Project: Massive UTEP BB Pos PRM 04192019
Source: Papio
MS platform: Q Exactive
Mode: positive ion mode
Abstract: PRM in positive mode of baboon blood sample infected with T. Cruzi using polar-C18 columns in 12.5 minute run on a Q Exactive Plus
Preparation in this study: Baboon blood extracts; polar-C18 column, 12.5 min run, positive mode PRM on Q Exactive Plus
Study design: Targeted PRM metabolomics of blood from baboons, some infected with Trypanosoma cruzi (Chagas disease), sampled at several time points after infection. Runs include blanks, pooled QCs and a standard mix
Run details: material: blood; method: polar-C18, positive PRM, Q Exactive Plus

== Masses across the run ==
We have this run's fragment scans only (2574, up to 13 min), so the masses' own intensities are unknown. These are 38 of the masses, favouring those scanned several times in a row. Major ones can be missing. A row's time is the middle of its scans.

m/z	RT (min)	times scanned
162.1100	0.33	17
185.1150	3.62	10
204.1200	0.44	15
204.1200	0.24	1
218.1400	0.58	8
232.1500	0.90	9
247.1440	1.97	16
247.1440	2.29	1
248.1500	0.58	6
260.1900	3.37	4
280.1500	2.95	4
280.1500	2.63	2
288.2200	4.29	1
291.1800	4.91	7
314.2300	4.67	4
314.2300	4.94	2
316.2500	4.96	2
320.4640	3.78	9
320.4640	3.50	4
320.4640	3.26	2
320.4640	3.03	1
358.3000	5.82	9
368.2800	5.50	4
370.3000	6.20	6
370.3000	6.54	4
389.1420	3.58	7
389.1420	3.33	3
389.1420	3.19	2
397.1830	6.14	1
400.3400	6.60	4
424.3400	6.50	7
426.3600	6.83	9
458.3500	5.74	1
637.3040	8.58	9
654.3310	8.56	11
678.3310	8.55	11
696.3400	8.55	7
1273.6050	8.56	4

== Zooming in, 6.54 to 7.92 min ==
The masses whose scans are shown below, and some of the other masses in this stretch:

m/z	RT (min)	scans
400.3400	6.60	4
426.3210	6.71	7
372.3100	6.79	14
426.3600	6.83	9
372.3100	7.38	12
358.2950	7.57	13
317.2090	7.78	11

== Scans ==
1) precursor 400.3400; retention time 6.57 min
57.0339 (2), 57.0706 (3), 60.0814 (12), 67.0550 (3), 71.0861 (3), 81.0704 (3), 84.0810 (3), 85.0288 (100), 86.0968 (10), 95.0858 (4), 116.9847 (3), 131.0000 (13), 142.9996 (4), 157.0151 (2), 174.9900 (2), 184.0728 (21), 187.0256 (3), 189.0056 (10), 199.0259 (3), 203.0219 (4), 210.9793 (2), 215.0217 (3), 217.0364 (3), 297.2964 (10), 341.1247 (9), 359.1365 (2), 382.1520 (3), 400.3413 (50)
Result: Ion formula C23H46NO4+; adduct and structure open. Estimated probability 1.00.
Peak assignments: 400.3413 = C23H46NO4+ (precursor); 95.0858 = C7H11+; 86.0968 = C5H12N+; 85.0288 = C4H5O2+; 60.0814 = C3H10N+

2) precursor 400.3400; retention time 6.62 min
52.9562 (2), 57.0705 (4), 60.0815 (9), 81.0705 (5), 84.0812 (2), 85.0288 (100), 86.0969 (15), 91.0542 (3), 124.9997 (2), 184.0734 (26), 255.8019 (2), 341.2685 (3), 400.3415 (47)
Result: CAR 16:0, C23H45NO4, [M+H]+; acylcarnitine by its class-specific fragments.
Peak assignments: 400.3415 = C23H46NO4+ (precursor); 86.0969 = C5H12N+; 85.0288 = C4H5O2+; 81.0705 = C6H9+; 60.0815 = C3H10N+; 57.0705 = C4H9+

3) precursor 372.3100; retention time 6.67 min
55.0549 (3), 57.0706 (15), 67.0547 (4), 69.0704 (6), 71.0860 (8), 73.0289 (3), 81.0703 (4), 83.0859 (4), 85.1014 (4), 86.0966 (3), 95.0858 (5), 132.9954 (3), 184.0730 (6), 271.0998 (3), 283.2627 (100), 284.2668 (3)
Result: Ion formula C21H42NO4+; adduct and structure open. Estimated probability 0.98.
Peak assignments: 283.2627 = C18H35O2+ (loss of C3H7NO2); 95.0858 = C7H11+; 85.1014 = C6H13+; 83.0859 = C6H11+; 71.0860 = C5H11+; 69.0704 = C5H9+; 57.0706 = C4H9+

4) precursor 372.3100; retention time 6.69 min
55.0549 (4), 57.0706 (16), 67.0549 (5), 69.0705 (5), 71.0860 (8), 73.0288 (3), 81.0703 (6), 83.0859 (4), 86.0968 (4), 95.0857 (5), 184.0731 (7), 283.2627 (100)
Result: Ion formula C21H42NO4+; adduct and structure open. Estimated probability 0.98.
Peak assignments: 283.2627 = C18H35O2+ (loss of C3H7NO2); 95.0857 = C7H11+; 86.0968 = C5H12N+; 81.0703 = C6H9+; 71.0860 = C5H11+; 69.0705 = C5H9+; 67.0549 = C5H7+; 57.0706 = C4H9+

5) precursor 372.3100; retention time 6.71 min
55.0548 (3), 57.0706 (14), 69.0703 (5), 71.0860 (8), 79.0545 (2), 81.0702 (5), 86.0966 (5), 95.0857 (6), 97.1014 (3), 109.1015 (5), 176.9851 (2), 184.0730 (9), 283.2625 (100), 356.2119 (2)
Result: Ion formula C21H42NO4+; adduct and structure open. Estimated probability 0.98.
Peak assignments: 283.2625 = C18H35O2+ (loss of C3H7NO2); 109.1015 = C8H13+; 95.0857 = C7H11+; 86.0966 = C5H12N+; 81.0702 = C6H9+; 71.0860 = C5H11+; 69.0703 = C5H9+; 57.0706 = C4H9+

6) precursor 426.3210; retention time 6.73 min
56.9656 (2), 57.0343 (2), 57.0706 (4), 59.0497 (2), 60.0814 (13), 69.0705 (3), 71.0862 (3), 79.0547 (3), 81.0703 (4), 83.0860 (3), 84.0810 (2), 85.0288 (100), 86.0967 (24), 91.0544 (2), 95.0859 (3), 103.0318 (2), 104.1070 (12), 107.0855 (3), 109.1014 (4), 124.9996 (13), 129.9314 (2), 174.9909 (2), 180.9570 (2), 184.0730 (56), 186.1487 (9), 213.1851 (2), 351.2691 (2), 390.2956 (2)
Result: acylcarnitine; CAR 17:2;O; C24H43NO5; [M+H]+.
Peak assignments: 186.1487 = C10H20NO2+; 109.1014 = C8H13+; 104.1070 = C5H14NO+; 86.0967 = C5H12N+; 85.0288 = C4H5O2+; 60.0814 = C3H10N+

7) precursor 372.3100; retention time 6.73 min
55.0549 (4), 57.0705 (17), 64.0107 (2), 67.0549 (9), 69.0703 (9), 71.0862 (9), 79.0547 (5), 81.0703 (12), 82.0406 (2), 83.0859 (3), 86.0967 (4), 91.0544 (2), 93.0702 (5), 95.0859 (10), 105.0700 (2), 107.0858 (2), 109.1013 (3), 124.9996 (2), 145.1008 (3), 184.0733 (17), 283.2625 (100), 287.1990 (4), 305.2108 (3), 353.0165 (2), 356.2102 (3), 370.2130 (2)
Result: Ion formula C21H42NO4+; adduct and structure open. Estimated probability 0.98.
Peak assignments: 283.2625 = C18H35O2+ (loss of C3H7NO2); 95.0859 = C7H11+; 93.0702 = C7H9+; 86.0967 = C5H12N+; 81.0703 = C6H9+; 79.0547 = C6H7+; 71.0862 = C5H11+; 69.0703 = C5H9+; 67.0549 = C5H7+; 57.0705 = C4H9+

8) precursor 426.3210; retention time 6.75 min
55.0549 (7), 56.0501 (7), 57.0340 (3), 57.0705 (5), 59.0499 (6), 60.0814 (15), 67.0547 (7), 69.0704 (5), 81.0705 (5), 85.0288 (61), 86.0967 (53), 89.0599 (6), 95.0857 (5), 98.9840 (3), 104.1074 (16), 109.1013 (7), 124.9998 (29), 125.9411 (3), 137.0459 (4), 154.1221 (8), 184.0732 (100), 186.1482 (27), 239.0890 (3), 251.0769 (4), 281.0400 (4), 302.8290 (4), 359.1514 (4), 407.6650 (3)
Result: acylcarnitine; CAR 17:2;O; C24H43NO5; [M+H]+.
Peak assignments: 186.1482 = C10H20NO2+; 154.1221 = C9H16NO+; 109.1013 = C8H13+; 104.1074 = C5H14NO+; 95.0857 = C7H11+; 86.0967 = C5H12N+; 85.0288 = C4H5O2+; 81.0705 = C6H9+; 69.0704 = C5H9+; 67.0547 = C5H7+; 60.0814 = C3H10N+; 59.0499 = C3H7O+; 57.0705 = C4H9+; 56.0501 = C3H6N+; 55.0549 = C4H7+

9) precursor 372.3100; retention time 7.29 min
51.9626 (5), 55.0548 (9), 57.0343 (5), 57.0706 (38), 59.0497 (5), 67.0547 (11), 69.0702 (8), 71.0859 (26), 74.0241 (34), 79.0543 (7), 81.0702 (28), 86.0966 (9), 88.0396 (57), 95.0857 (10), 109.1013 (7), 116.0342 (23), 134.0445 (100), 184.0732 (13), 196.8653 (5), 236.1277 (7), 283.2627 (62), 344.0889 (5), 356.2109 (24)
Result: Ion formula C21H42NO4+; adduct and structure open. Estimated probability 0.96. Likely class: Carboxylic acids and derivatives.
Peak assignments: 283.2627 = C18H35O2+ (loss of C3H7NO2); 134.0445 = C4H8NO4+; 116.0342 = C4H6NO3+; 109.1013 = C8H13+; 95.0857 = C7H11+; 88.0396 = C3H6NO2+; 86.0966 = C5H12N+; 81.0702 = C6H9+; 79.0543 = C6H7+; 74.0241 = C2H4NO2+; 71.0859 = C5H11+; 69.0702 = C5H9+; 67.0547 = C5H7+; 59.0497 = C3H7O+; 57.0706 = C4H9+; 57.0343 = C3H5O+; 55.0548 = C4H7+

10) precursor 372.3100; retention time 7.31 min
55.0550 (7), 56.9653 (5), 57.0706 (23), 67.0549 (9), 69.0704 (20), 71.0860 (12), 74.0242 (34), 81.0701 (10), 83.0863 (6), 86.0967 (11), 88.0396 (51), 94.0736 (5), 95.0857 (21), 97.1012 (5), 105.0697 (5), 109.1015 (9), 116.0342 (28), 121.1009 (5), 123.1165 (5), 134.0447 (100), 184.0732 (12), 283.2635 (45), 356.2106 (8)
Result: Ion formula C21H42NO4+; adduct and structure open. Estimated probability 0.96. Likely class: Carboxylic acids and derivatives.
Peak assignments: 283.2635 = C18H35O2+ (loss of C3H7NO2); 134.0447 = C4H8NO4+; 123.1165 = C9H15+; 121.1009 = C9H13+; 116.0342 = C4H6NO3+; 109.1015 = C8H13+; 105.0697 = C8H9+; 97.1012 = C7H13+; 95.0857 = C7H11+; 88.0396 = C3H6NO2+; 86.0967 = C5H12N+; 83.0863 = C6H11+; 81.0701 = C6H9+; 74.0242 = C2H4NO2+; 71.0860 = C5H11+; 69.0704 = C5H9+; 67.0549 = C5H7+; 57.0706 = C4H9+; 55.0550 = C4H7+

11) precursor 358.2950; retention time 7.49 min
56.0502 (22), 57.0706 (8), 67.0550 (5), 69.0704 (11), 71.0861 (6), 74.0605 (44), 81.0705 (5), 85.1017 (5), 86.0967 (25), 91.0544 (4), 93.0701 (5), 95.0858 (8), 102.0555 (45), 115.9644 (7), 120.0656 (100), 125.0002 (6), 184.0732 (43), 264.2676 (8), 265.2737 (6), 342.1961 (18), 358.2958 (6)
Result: C20H39NO4, [M+H]+: Thr-C16:0 or an isomer (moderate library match). C(=O)(O)C(NC(=O)CCCCCCCCCCCCCCC)C(C)O The spectrum does not separate it from CCCCCCCCCCCCCCCC(=O)NC(CCO)C(=O)O.
Peak assignments: 358.2958 = C20H40NO4+ (precursor); 120.0656 = C4H10NO3+; 102.0555 = C4H8NO2+; 95.0858 = C7H11+; 85.1017 = C6H13+; 81.0705 = C6H9+; 74.0605 = C3H8NO+; 71.0861 = C5H11+; 69.0704 = C5H9+; 67.0550 = C5H7+; 57.0706 = C4H9+; 56.0502 = C3H6N+

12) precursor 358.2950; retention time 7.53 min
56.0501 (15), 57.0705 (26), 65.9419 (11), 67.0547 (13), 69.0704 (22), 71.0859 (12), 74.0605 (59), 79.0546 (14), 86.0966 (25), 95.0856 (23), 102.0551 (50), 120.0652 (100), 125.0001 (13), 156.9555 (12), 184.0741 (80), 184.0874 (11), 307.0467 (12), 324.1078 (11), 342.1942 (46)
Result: Formula only (level 4): ion C20H40NO4+; adduct uncertain.
Peak assignments: 120.0652 = C4H10NO3+; 102.0551 = C4H8NO2+; 95.0856 = C7H11+; 86.0966 = C5H12N+; 79.0546 = C6H7+; 74.0605 = C3H8NO+; 71.0859 = C5H11+; 69.0704 = C5H9+; 67.0547 = C5H7+; 57.0705 = C4H9+; 56.0501 = C3H6N+

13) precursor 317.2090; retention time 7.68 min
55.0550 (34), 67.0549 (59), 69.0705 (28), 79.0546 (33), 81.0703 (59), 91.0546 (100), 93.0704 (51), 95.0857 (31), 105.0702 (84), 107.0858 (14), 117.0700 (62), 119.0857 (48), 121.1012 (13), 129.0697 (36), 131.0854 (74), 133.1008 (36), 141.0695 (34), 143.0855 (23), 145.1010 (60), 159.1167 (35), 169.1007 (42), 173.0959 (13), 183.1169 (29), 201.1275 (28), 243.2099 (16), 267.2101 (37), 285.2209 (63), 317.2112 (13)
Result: Best ion formula, uncertain: C20H29O3+. Estimated probability 0.81.
Peak assignments: 317.2112 = C20H29O3+ (precursor); 243.2099 = C18H27+ (loss of C2H2O3); 201.1275 = C14H17O+; 183.1169 = C14H15+; 173.0959 = C12H13O+; 169.1007 = C13H13+; 159.1167 = C12H15+; 145.1010 = C11H13+; 143.0855 = C11H11+; 141.0695 = C11H9+; 133.1008 = C10H13+; 131.0854 = C10H11+; 129.0697 = C10H9+; 121.1012 = C9H13+; 119.0857 = C9H11+; 117.0700 = C9H9+; 107.0858 = C8H11+; 105.0702 = C8H9+; 95.0857 = C7H11+; 93.0704 = C7H9+; 91.0546 = C7H7+; 81.0703 = C6H9+; 79.0546 = C6H7+; 69.0705 = C5H9+; 67.0549 = C5H7+; 55.0550 = C4H7+

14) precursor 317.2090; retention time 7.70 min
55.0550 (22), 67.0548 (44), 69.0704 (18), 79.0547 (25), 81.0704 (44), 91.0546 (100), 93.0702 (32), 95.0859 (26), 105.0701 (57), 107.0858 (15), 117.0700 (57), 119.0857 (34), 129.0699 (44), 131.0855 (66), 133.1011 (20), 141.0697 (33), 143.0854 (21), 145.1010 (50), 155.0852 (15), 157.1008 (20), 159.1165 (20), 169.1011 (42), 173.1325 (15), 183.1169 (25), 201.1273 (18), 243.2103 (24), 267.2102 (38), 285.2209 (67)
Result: Best ion formula, uncertain: C20H29O3+. Estimated probability 0.81.
Peak assignments: 243.2103 = C18H27+ (loss of C2H2O3); 201.1273 = C14H17O+; 183.1169 = C14H15+; 173.1325 = C13H17+; 169.1011 = C13H13+; 159.1165 = C12H15+; 157.1008 = C12H13+; 155.0852 = C12H11+; 145.1010 = C11H13+; 143.0854 = C11H11+; 141.0697 = C11H9+; 133.1011 = C10H13+; 131.0855 = C10H11+; 129.0699 = C10H9+; 119.0857 = C9H11+; 117.0700 = C9H9+; 107.0858 = C8H11+; 105.0701 = C8H9+; 95.0859 = C7H11+; 93.0702 = C7H9+; 91.0546 = C7H7+; 81.0704 = C6H9+; 79.0547 = C6H7+; 69.0704 = C5H9+; 67.0548 = C5H7+; 55.0550 = C4H7+

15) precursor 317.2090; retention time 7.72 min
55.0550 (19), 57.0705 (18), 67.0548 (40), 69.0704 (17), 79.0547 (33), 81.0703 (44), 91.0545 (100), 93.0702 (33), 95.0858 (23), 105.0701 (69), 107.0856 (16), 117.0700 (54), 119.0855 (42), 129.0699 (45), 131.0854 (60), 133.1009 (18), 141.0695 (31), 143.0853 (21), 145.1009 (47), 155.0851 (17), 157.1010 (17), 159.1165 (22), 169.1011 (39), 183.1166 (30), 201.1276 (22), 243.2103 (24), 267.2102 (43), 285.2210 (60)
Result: Best ion formula, uncertain: C20H29O3+. Estimated probability 0.81.
Peak assignments: 243.2103 = C18H27+ (loss of C2H2O3); 201.1276 = C14H17O+; 183.1166 = C14H15+; 169.1011 = C13H13+; 159.1165 = C12H15+; 157.1010 = C12H13+; 155.0851 = C12H11+; 145.1009 = C11H13+; 143.0853 = C11H11+; 141.0695 = C11H9+; 133.1009 = C10H13+; 131.0854 = C10H11+; 129.0699 = C10H9+; 119.0855 = C9H11+; 117.0700 = C9H9+; 107.0856 = C8H11+; 105.0701 = C8H9+; 95.0858 = C7H11+; 93.0702 = C7H9+; 91.0545 = C7H7+; 81.0703 = C6H9+; 79.0547 = C6H7+; 69.0704 = C5H9+; 67.0548 = C5H7+; 57.0705 = C4H9+; 55.0550 = C4H7+

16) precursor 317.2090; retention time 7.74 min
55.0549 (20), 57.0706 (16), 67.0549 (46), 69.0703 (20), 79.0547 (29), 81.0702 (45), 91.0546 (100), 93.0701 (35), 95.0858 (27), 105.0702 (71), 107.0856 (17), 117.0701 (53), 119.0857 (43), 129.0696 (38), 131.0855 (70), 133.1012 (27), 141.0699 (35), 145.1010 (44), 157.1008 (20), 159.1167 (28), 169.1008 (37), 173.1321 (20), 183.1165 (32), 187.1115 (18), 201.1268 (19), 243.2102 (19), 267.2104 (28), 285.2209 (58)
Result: Best ion formula, uncertain: C20H29O3+. Estimated probability 0.81.
Peak assignments: 243.2102 = C18H27+ (loss of C2H2O3); 201.1268 = C14H17O+; 187.1115 = C13H15O+; 183.1165 = C14H15+; 173.1321 = C13H17+; 169.1008 = C13H13+; 159.1167 = C12H15+; 157.1008 = C12H13+; 145.1010 = C11H13+; 141.0699 = C11H9+; 133.1012 = C10H13+; 131.0855 = C10H11+; 129.0696 = C10H9+; 119.0857 = C9H11+; 117.0701 = C9H9+; 107.0856 = C8H11+; 105.0702 = C8H9+; 95.0858 = C7H11+; 93.0701 = C7H9+; 91.0546 = C7H7+; 81.0702 = C6H9+; 79.0547 = C6H7+; 69.0703 = C5H9+; 67.0549 = C5H7+; 57.0706 = C4H9+; 55.0549 = C4H7+

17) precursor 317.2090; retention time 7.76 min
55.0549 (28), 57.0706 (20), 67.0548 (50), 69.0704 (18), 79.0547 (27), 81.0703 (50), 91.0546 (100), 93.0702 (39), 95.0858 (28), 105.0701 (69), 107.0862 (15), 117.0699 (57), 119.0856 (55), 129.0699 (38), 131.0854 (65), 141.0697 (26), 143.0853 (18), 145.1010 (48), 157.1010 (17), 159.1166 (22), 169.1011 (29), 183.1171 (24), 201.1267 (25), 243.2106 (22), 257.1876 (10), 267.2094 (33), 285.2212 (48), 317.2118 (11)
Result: Best ion formula, uncertain: C20H29O3+. Estimated probability 0.69.
Possible structures for C20H28O3 [M+H]+ (probability): 18% CC(C)c1ccc2c(c1)C(O)CC1C(C)(C(=O)O)CCCC21C; 82% something else
Peak assignments: 317.2118 = C20H29O3+ (precursor); 243.2106 = C18H27+ (loss of C2H2O3); 201.1267 = C14H17O+; 183.1171 = C14H15+; 169.1011 = C13H13+; 159.1166 = C12H15+; 157.1010 = C12H13+; 145.1010 = C11H13+; 143.0853 = C11H11+; 141.0697 = C11H9+; 131.0854 = C10H11+; 129.0699 = C10H9+; 119.0856 = C9H11+; 117.0699 = C9H9+; 107.0862 = C8H11+; 105.0701 = C8H9+; 95.0858 = C7H11+; 93.0702 = C7H9+; 91.0546 = C7H7+; 81.0703 = C6H9+; 79.0547 = C6H7+; 69.0704 = C5H9+; 67.0548 = C5H7+; 57.0706 = C4H9+; 55.0549 = C4H7+

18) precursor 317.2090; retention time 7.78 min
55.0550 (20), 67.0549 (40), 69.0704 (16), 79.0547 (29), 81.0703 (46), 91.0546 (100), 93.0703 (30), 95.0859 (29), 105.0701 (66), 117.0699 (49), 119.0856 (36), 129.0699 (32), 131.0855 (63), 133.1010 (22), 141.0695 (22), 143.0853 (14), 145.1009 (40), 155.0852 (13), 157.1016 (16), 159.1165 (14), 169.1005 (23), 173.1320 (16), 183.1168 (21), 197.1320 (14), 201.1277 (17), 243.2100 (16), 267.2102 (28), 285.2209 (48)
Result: Best ion formula, uncertain: C20H29O3+. Estimated probability 0.61.
Peak assignments: 243.2100 = C18H27+ (loss of C2H2O3); 201.1277 = C14H17O+; 197.1320 = C15H17+; 183.1168 = C14H15+; 173.1320 = C13H17+; 169.1005 = C13H13+; 159.1165 = C12H15+; 157.1016 = C12H13+; 155.0852 = C12H11+; 145.1009 = C11H13+; 143.0853 = C11H11+; 141.0695 = C11H9+; 133.1010 = C10H13+; 131.0855 = C10H11+; 129.0699 = C10H9+; 119.0856 = C9H11+; 117.0699 = C9H9+; 105.0701 = C8H9+; 95.0859 = C7H11+; 93.0703 = C7H9+; 91.0546 = C7H7+; 81.0703 = C6H9+; 79.0547 = C6H7+; 69.0704 = C5H9+; 67.0549 = C5H7+; 55.0550 = C4H7+

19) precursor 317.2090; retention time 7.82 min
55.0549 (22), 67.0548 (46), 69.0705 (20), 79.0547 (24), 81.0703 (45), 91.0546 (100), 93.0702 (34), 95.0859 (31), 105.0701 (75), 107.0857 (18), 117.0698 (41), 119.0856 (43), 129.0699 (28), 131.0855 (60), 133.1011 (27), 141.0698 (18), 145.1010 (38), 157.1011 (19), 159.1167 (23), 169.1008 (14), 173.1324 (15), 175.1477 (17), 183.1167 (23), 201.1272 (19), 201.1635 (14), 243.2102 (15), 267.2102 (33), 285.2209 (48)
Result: Best ion formula, uncertain: C20H29O3+. Estimated probability 0.81.
Peak assignments: 243.2102 = C18H27+ (loss of C2H2O3); 201.1635 = C15H21+; 201.1272 = C14H17O+; 183.1167 = C14H15+; 175.1477 = C13H19+; 173.1324 = C13H17+; 169.1008 = C13H13+; 159.1167 = C12H15+; 157.1011 = C12H13+; 145.1010 = C11H13+; 141.0698 = C11H9+; 133.1011 = C10H13+; 131.0855 = C10H11+; 129.0699 = C10H9+; 119.0856 = C9H11+; 117.0698 = C9H9+; 107.0857 = C8H11+; 105.0701 = C8H9+; 95.0859 = C7H11+; 93.0702 = C7H9+; 91.0546 = C7H7+; 81.0703 = C6H9+; 79.0547 = C6H7+; 69.0705 = C5H9+; 67.0548 = C5H7+; 55.0549 = C4H7+

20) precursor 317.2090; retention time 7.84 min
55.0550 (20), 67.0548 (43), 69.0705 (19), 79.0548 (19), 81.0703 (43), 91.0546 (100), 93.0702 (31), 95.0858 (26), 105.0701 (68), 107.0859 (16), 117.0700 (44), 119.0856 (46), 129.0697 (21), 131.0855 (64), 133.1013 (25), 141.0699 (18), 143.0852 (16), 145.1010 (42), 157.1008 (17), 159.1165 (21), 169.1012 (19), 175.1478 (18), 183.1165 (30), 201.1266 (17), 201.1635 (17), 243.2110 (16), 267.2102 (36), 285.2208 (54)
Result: Best ion formula, uncertain: C20H29O3+. Estimated probability 0.81.
Peak assignments: 243.2110 = C18H27+ (loss of C2H2O3); 201.1635 = C15H21+; 201.1266 = C14H17O+; 183.1165 = C14H15+; 175.1478 = C13H19+; 169.1012 = C13H13+; 159.1165 = C12H15+; 157.1008 = C12H13+; 145.1010 = C11H13+; 143.0852 = C11H11+; 141.0699 = C11H9+; 133.1013 = C10H13+; 131.0855 = C10H11+; 129.0697 = C10H9+; 119.0856 = C9H11+; 117.0700 = C9H9+; 107.0859 = C8H11+; 105.0701 = C8H9+; 95.0858 = C7H11+; 93.0702 = C7H9+; 91.0546 = C7H7+; 81.0703 = C6H9+; 79.0548 = C6H7+; 69.0705 = C5H9+; 67.0548 = C5H7+; 55.0550 = C4H7+

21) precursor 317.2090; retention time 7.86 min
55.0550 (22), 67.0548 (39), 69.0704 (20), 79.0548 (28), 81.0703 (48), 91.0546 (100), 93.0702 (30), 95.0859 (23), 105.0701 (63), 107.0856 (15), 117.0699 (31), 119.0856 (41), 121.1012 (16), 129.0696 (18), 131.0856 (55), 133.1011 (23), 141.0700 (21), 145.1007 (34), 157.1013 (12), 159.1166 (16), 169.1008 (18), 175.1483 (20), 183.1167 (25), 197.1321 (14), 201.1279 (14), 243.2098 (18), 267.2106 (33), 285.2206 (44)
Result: Best ion formula, uncertain: C20H29O3+. Estimated probability 0.81.
Peak assignments: 243.2098 = C18H27+ (loss of C2H2O3); 201.1279 = C14H17O+; 197.1321 = C15H17+; 183.1167 = C14H15+; 175.1483 = C13H19+; 169.1008 = C13H13+; 159.1166 = C12H15+; 157.1013 = C12H13+; 145.1007 = C11H13+; 141.0700 = C11H9+; 133.1011 = C10H13+; 131.0856 = C10H11+; 129.0696 = C10H9+; 121.1012 = C9H13+; 119.0856 = C9H11+; 117.0699 = C9H9+; 107.0856 = C8H11+; 105.0701 = C8H9+; 95.0859 = C7H11+; 93.0702 = C7H9+; 91.0546 = C7H7+; 81.0703 = C6H9+; 79.0548 = C6H7+; 69.0704 = C5H9+; 67.0548 = C5H7+; 55.0550 = C4H7+

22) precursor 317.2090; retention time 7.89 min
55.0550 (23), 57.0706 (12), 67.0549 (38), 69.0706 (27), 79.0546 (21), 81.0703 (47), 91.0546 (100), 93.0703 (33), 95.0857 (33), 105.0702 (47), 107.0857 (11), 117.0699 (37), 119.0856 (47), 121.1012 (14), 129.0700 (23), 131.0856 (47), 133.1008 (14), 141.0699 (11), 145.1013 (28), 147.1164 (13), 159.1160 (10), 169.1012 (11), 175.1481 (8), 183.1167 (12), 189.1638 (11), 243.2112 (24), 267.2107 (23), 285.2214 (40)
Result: Best ion formula, uncertain: C20H29O3+. Estimated probability 0.81.
Peak assignments: 243.2112 = C18H27+ (loss of C2H2O3); 189.1638 = C14H21+; 183.1167 = C14H15+; 175.1481 = C13H19+; 169.1012 = C13H13+; 159.1160 = C12H15+; 147.1164 = C11H15+; 145.1013 = C11H13+; 141.0699 = C11H9+; 133.1008 = C10H13+; 131.0856 = C10H11+; 129.0700 = C10H9+; 121.1012 = C9H13+; 119.0856 = C9H11+; 117.0699 = C9H9+; 107.0857 = C8H11+; 105.0702 = C8H9+; 95.0857 = C7H11+; 93.0703 = C7H9+; 91.0546 = C7H7+; 81.0703 = C6H9+; 79.0546 = C6H7+; 69.0706 = C5H9+; 67.0549 = C5H7+; 57.0706 = C4H9+; 55.0550 = C4H7+

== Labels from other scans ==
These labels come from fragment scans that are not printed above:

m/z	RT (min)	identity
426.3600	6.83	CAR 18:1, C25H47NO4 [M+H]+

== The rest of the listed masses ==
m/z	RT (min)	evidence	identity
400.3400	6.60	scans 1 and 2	CAR 16:0, C23H45NO4 [M+H]+
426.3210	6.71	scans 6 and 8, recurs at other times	CAR 17:2;O, C24H43NO5 [M+H]+ (perhaps background, or a peak's tail)
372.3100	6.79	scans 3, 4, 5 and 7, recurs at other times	C21H42NO4+ (perhaps background, or a peak's tail)
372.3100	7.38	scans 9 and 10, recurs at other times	C21H42NO4+ (perhaps background, or a peak's tail)
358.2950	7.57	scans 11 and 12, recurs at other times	tentatively Thr-C16:0 or an isomer, C20H39NO4 [M+H]+ (perhaps background, or a peak's tail)
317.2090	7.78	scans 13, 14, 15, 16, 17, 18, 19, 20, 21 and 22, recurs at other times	tentatively C20H29O3+ (perhaps background, or a peak's tail)